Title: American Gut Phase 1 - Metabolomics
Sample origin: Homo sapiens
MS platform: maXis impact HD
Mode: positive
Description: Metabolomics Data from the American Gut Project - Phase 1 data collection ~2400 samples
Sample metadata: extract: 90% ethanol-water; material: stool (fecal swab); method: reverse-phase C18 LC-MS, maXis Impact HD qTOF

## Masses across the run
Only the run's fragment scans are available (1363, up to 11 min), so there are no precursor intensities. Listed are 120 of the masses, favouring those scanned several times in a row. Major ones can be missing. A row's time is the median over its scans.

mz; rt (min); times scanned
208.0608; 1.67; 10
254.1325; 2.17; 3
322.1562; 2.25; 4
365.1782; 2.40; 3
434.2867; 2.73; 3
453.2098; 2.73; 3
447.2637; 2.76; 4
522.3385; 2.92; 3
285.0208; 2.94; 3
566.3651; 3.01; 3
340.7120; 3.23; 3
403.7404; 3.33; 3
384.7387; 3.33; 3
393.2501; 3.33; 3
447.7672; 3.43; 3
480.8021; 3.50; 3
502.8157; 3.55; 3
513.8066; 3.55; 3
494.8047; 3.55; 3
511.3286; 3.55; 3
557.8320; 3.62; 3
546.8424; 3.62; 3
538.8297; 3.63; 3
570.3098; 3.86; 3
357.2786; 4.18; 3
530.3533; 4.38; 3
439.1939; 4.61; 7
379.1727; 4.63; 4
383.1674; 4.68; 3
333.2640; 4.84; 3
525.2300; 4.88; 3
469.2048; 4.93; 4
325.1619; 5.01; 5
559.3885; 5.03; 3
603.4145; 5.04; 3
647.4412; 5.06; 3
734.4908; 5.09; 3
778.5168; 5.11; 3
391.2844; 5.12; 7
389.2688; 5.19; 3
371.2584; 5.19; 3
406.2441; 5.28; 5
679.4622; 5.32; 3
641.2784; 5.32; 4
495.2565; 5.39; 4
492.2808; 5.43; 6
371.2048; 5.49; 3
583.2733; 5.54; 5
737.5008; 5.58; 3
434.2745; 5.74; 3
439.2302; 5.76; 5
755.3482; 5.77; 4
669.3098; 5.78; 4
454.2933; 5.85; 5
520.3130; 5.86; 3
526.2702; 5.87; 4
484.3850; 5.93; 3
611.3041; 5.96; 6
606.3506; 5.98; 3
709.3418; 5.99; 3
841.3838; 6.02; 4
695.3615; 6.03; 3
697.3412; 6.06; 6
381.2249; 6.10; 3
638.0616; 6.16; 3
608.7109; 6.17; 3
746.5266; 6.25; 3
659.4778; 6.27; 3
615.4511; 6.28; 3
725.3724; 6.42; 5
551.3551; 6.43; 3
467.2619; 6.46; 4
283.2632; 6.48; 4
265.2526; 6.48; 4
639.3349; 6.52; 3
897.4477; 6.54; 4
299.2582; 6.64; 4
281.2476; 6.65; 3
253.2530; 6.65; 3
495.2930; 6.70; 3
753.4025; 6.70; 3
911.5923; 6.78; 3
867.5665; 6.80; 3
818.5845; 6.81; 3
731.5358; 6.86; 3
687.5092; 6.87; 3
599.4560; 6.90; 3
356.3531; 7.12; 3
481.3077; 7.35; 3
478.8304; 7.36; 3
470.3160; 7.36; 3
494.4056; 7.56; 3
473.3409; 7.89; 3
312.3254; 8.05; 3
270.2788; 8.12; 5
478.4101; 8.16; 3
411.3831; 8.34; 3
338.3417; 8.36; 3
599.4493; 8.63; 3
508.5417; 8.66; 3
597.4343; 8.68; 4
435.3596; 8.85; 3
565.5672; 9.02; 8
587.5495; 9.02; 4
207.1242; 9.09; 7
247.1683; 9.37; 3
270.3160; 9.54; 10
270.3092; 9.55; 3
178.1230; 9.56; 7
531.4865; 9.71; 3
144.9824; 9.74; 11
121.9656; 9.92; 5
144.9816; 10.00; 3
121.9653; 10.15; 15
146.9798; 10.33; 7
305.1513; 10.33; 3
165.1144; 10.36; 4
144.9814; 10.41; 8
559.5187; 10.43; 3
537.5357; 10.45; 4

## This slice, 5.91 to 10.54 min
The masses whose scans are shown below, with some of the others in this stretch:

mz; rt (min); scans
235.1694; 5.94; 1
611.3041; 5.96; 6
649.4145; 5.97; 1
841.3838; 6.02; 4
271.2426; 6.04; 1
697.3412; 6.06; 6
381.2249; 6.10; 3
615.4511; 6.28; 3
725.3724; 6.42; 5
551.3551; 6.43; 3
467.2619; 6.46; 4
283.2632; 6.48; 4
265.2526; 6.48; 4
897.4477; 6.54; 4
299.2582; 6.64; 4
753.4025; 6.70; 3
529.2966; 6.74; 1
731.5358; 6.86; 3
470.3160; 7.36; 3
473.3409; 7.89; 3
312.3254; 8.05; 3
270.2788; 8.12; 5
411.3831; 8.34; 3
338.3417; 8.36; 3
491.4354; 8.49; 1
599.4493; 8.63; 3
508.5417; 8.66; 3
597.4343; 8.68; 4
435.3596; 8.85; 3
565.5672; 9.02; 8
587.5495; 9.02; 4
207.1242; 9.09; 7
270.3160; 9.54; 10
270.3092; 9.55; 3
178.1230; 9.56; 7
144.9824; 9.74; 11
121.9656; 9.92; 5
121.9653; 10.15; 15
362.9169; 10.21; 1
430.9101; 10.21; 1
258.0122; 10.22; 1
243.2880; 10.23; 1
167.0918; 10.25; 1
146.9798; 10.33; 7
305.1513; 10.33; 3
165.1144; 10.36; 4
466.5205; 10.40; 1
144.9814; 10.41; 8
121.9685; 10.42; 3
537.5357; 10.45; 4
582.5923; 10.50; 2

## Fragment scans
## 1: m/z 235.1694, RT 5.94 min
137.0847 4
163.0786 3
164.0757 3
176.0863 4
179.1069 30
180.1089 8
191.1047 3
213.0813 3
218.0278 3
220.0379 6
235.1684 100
Composition C15H23O2+; not identified further. This scan alone may not settle the call.

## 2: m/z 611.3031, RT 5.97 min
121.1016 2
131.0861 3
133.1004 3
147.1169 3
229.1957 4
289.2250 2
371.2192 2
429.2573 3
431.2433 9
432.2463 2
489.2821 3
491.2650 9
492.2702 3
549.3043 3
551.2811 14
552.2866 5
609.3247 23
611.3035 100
Tentative composition C29H48NaO12+. This scan alone may not settle the call. (p = 0.81).
Assigned peaks: 121.1016 C9H13+; 131.0861 C10H11+; 133.1004 C10H13+; 147.1169 C11H15+; 229.1957 C17H25+; 371.2192 C21H32NaO4+; 491.2650 C27H39O8+; 549.3043 C28H46NaO9+ (loss of CH2O3); 551.2811 C27H44NaO10+ (loss of C2H4O2); 611.3035 C29H48NaO12+ (precursor)

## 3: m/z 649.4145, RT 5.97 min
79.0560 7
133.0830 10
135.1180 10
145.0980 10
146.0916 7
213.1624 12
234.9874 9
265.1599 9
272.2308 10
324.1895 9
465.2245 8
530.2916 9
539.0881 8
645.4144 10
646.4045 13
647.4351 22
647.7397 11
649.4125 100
Composition C31H62NaO12+; not identified further. This ion alone may not settle the call.

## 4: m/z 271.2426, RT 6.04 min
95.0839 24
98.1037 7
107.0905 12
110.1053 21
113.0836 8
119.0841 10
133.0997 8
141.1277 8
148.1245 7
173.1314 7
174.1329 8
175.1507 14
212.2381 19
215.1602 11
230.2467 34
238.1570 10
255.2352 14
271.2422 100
Composition C20H31+; not identified further. This scan alone may not settle the call. Much of the strong signal is not assigned to this ion.

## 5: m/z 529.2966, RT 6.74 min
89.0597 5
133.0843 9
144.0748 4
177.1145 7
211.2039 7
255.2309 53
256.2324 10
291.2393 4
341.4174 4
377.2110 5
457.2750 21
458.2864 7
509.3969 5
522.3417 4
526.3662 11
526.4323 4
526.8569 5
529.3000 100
By mass alone: 89.0597 C4H9O2+. No formula scored well. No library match.

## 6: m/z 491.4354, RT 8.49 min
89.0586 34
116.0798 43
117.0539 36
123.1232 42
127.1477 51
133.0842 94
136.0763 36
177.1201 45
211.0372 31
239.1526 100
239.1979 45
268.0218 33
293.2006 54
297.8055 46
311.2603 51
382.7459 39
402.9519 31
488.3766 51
By mass alone: 136.0763 C8H10NO+, 127.1477 C9H19+, 117.0539 C5H9O3+, 89.0586 C4H9O2+. Commonly read as 136.0763 (tyrosine immonium), 89.0586 (polyethylene glycol unit), though other structures fit. No formula scored well. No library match.

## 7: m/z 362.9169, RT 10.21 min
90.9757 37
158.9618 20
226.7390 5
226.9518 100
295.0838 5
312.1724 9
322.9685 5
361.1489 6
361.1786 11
Likely inorganic or metal-containing ion. (p = 0.80)

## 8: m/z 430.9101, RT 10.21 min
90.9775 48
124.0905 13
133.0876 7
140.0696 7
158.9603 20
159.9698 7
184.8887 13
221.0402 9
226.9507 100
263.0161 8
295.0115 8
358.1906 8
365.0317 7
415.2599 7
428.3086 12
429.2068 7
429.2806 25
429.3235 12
Likely salt cluster ion. This scan alone may not settle the call. (p = 0.51)

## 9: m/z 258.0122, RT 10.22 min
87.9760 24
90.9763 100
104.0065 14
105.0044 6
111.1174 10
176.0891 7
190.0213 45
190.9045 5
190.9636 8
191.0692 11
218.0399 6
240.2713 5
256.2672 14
Likely inorganic or metal-containing ion. (p = 0.80)

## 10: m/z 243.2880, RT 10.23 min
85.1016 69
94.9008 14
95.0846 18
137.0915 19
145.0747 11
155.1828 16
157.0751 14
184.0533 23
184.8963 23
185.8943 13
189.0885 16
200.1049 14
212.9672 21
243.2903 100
No formula scored well. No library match.

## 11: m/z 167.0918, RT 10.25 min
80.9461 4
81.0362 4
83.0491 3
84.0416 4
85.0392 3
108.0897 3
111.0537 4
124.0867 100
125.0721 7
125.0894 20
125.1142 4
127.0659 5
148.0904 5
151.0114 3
Tentative composition C7H11N4O+. This scan alone may not settle the call. (p = 0.72).
Assigned peaks: 124.0867 C6H10N3+ (loss of HNCO)

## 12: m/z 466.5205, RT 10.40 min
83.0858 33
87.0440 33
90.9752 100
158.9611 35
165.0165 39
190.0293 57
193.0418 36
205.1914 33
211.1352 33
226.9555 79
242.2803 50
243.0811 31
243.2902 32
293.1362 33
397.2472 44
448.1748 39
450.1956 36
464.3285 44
By mass alone: 87.0440 C4H7O2+, 83.0858 C6H11+. No formula scored well. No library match.

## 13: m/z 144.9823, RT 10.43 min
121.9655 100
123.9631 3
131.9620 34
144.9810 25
Likely inorganic or metal-containing ion. (p = 0.80)

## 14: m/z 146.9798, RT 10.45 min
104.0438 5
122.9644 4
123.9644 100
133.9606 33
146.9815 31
Likely inorganic or metal-containing ion. (p = 0.80)

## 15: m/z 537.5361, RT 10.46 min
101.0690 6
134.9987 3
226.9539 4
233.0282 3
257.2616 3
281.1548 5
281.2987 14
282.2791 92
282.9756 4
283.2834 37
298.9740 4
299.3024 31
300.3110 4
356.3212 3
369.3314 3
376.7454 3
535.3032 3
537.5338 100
Likely formula C34H68N2O2 ([M+H]+, ion C34H69N2O2+). This scan alone may not settle the call. (p = 0.93).
Possible structures for C34H68N2O2 [M+H]+ (probability): N-[2-(hexadecanoylamino)ethyl]hexadecanamide, CCCCCCCCCCCCCCCC(=O)NCCNC(=O)CCCCCCCCCCCCCCC: 0.45; something else: 0.55
Assigned peaks: 282.2791 C18H36NO+; 537.5338 C34H69N2O2+ (precursor)

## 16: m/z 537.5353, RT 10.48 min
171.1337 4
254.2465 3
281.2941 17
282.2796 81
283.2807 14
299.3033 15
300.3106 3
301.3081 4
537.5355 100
[M+H]+ of C34H68N2O2; a weak lead is N-[2-(hexadecanoylamino)ethyl]hexadecanamide, CCCCCCCCCCCCCCCC(=O)NCCNC(=O)CCCCCCCCCCCCCCC or something close to it. (p = 0.65). Likely class: Fatty Acyls.
Assigned peaks: 281.2941 C18H37N2+; 282.2796 C18H36NO+; 299.3033 C18H39N2O+; 537.5355 C34H69N2O2+ (precursor)

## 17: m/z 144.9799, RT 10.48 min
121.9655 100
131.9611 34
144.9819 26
Likely inorganic or metal-containing ion. (p = 0.80)

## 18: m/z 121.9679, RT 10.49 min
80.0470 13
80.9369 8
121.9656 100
Likely inorganic or metal-containing ion. This scan alone may not settle the call. (p = 0.65)

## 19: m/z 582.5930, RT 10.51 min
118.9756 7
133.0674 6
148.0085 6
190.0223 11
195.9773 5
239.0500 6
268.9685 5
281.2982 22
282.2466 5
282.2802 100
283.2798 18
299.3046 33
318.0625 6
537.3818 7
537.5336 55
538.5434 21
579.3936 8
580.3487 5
[M+NH4]+ of C36H72N2O2; a weak lead is N-[2-(hexadecanoylamino)ethyl]octadecanamide, CCCCCCCCCCCCCCCCCC(=O)NCCNC(=O)CCCCCCCCCCCCCCC or something close to it. This scan alone may not settle the call. (p = 0.67).
Assigned peaks: 282.2802 C18H36NO+; 299.3046 C18H39N2O+; 537.5336 C34H69N2O2+ (loss of C2H7N)

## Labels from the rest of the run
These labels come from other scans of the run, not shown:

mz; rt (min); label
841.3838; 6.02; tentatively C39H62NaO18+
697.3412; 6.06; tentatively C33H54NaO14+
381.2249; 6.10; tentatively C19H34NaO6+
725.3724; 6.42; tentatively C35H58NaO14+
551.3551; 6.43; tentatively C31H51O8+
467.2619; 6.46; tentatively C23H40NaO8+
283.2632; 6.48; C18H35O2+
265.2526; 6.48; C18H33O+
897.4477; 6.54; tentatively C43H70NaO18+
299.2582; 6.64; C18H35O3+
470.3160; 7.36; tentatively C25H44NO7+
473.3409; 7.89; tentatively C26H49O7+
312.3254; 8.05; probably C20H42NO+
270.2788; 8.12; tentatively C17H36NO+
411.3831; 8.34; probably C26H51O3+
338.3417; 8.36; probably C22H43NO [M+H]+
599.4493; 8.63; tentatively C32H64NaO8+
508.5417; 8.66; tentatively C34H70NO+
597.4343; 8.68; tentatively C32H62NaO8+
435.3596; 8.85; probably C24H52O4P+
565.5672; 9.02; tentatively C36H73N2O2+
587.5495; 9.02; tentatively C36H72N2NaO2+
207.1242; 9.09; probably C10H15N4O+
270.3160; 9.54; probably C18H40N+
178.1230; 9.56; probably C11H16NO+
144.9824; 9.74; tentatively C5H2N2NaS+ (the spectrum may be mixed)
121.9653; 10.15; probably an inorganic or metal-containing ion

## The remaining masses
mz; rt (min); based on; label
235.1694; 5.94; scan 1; probably C15H23O2+
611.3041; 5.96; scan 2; tentatively C29H48NaO12+
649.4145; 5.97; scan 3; probably C31H62NaO12+
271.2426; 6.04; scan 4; probably C20H31+ (the spectrum may be mixed)
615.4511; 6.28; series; probably a PEG-type polymer or detergent, one of a series 44.026 Da apart in neutral mass
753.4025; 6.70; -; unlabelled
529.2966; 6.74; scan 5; unlabelled
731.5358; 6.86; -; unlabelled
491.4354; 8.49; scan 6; unlabelled
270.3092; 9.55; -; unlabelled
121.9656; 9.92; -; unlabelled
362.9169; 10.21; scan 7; probably an inorganic or metal-containing ion
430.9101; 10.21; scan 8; probably a salt cluster ion
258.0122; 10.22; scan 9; probably an inorganic or metal-containing ion
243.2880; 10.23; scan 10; unlabelled
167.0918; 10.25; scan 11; tentatively C7H11N4O+
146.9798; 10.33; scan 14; probably an inorganic or metal-containing ion
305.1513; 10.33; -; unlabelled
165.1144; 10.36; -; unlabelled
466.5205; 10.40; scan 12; unlabelled
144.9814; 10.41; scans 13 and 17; probably an inorganic or metal-containing ion
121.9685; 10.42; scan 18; probably an inorganic or metal-containing ion
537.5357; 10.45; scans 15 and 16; tentatively N-[2-(hexadecanoylamino)ethyl]hexadecanamide or an isomer, C34H68N2O2 [M+H]+, usually a lab contaminant
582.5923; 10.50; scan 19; tentatively N-[2-(hexadecanoylamino)ethyl]octadecanamide or an isomer, C36H72N2O2 [M+NH4]+, usually a lab contaminant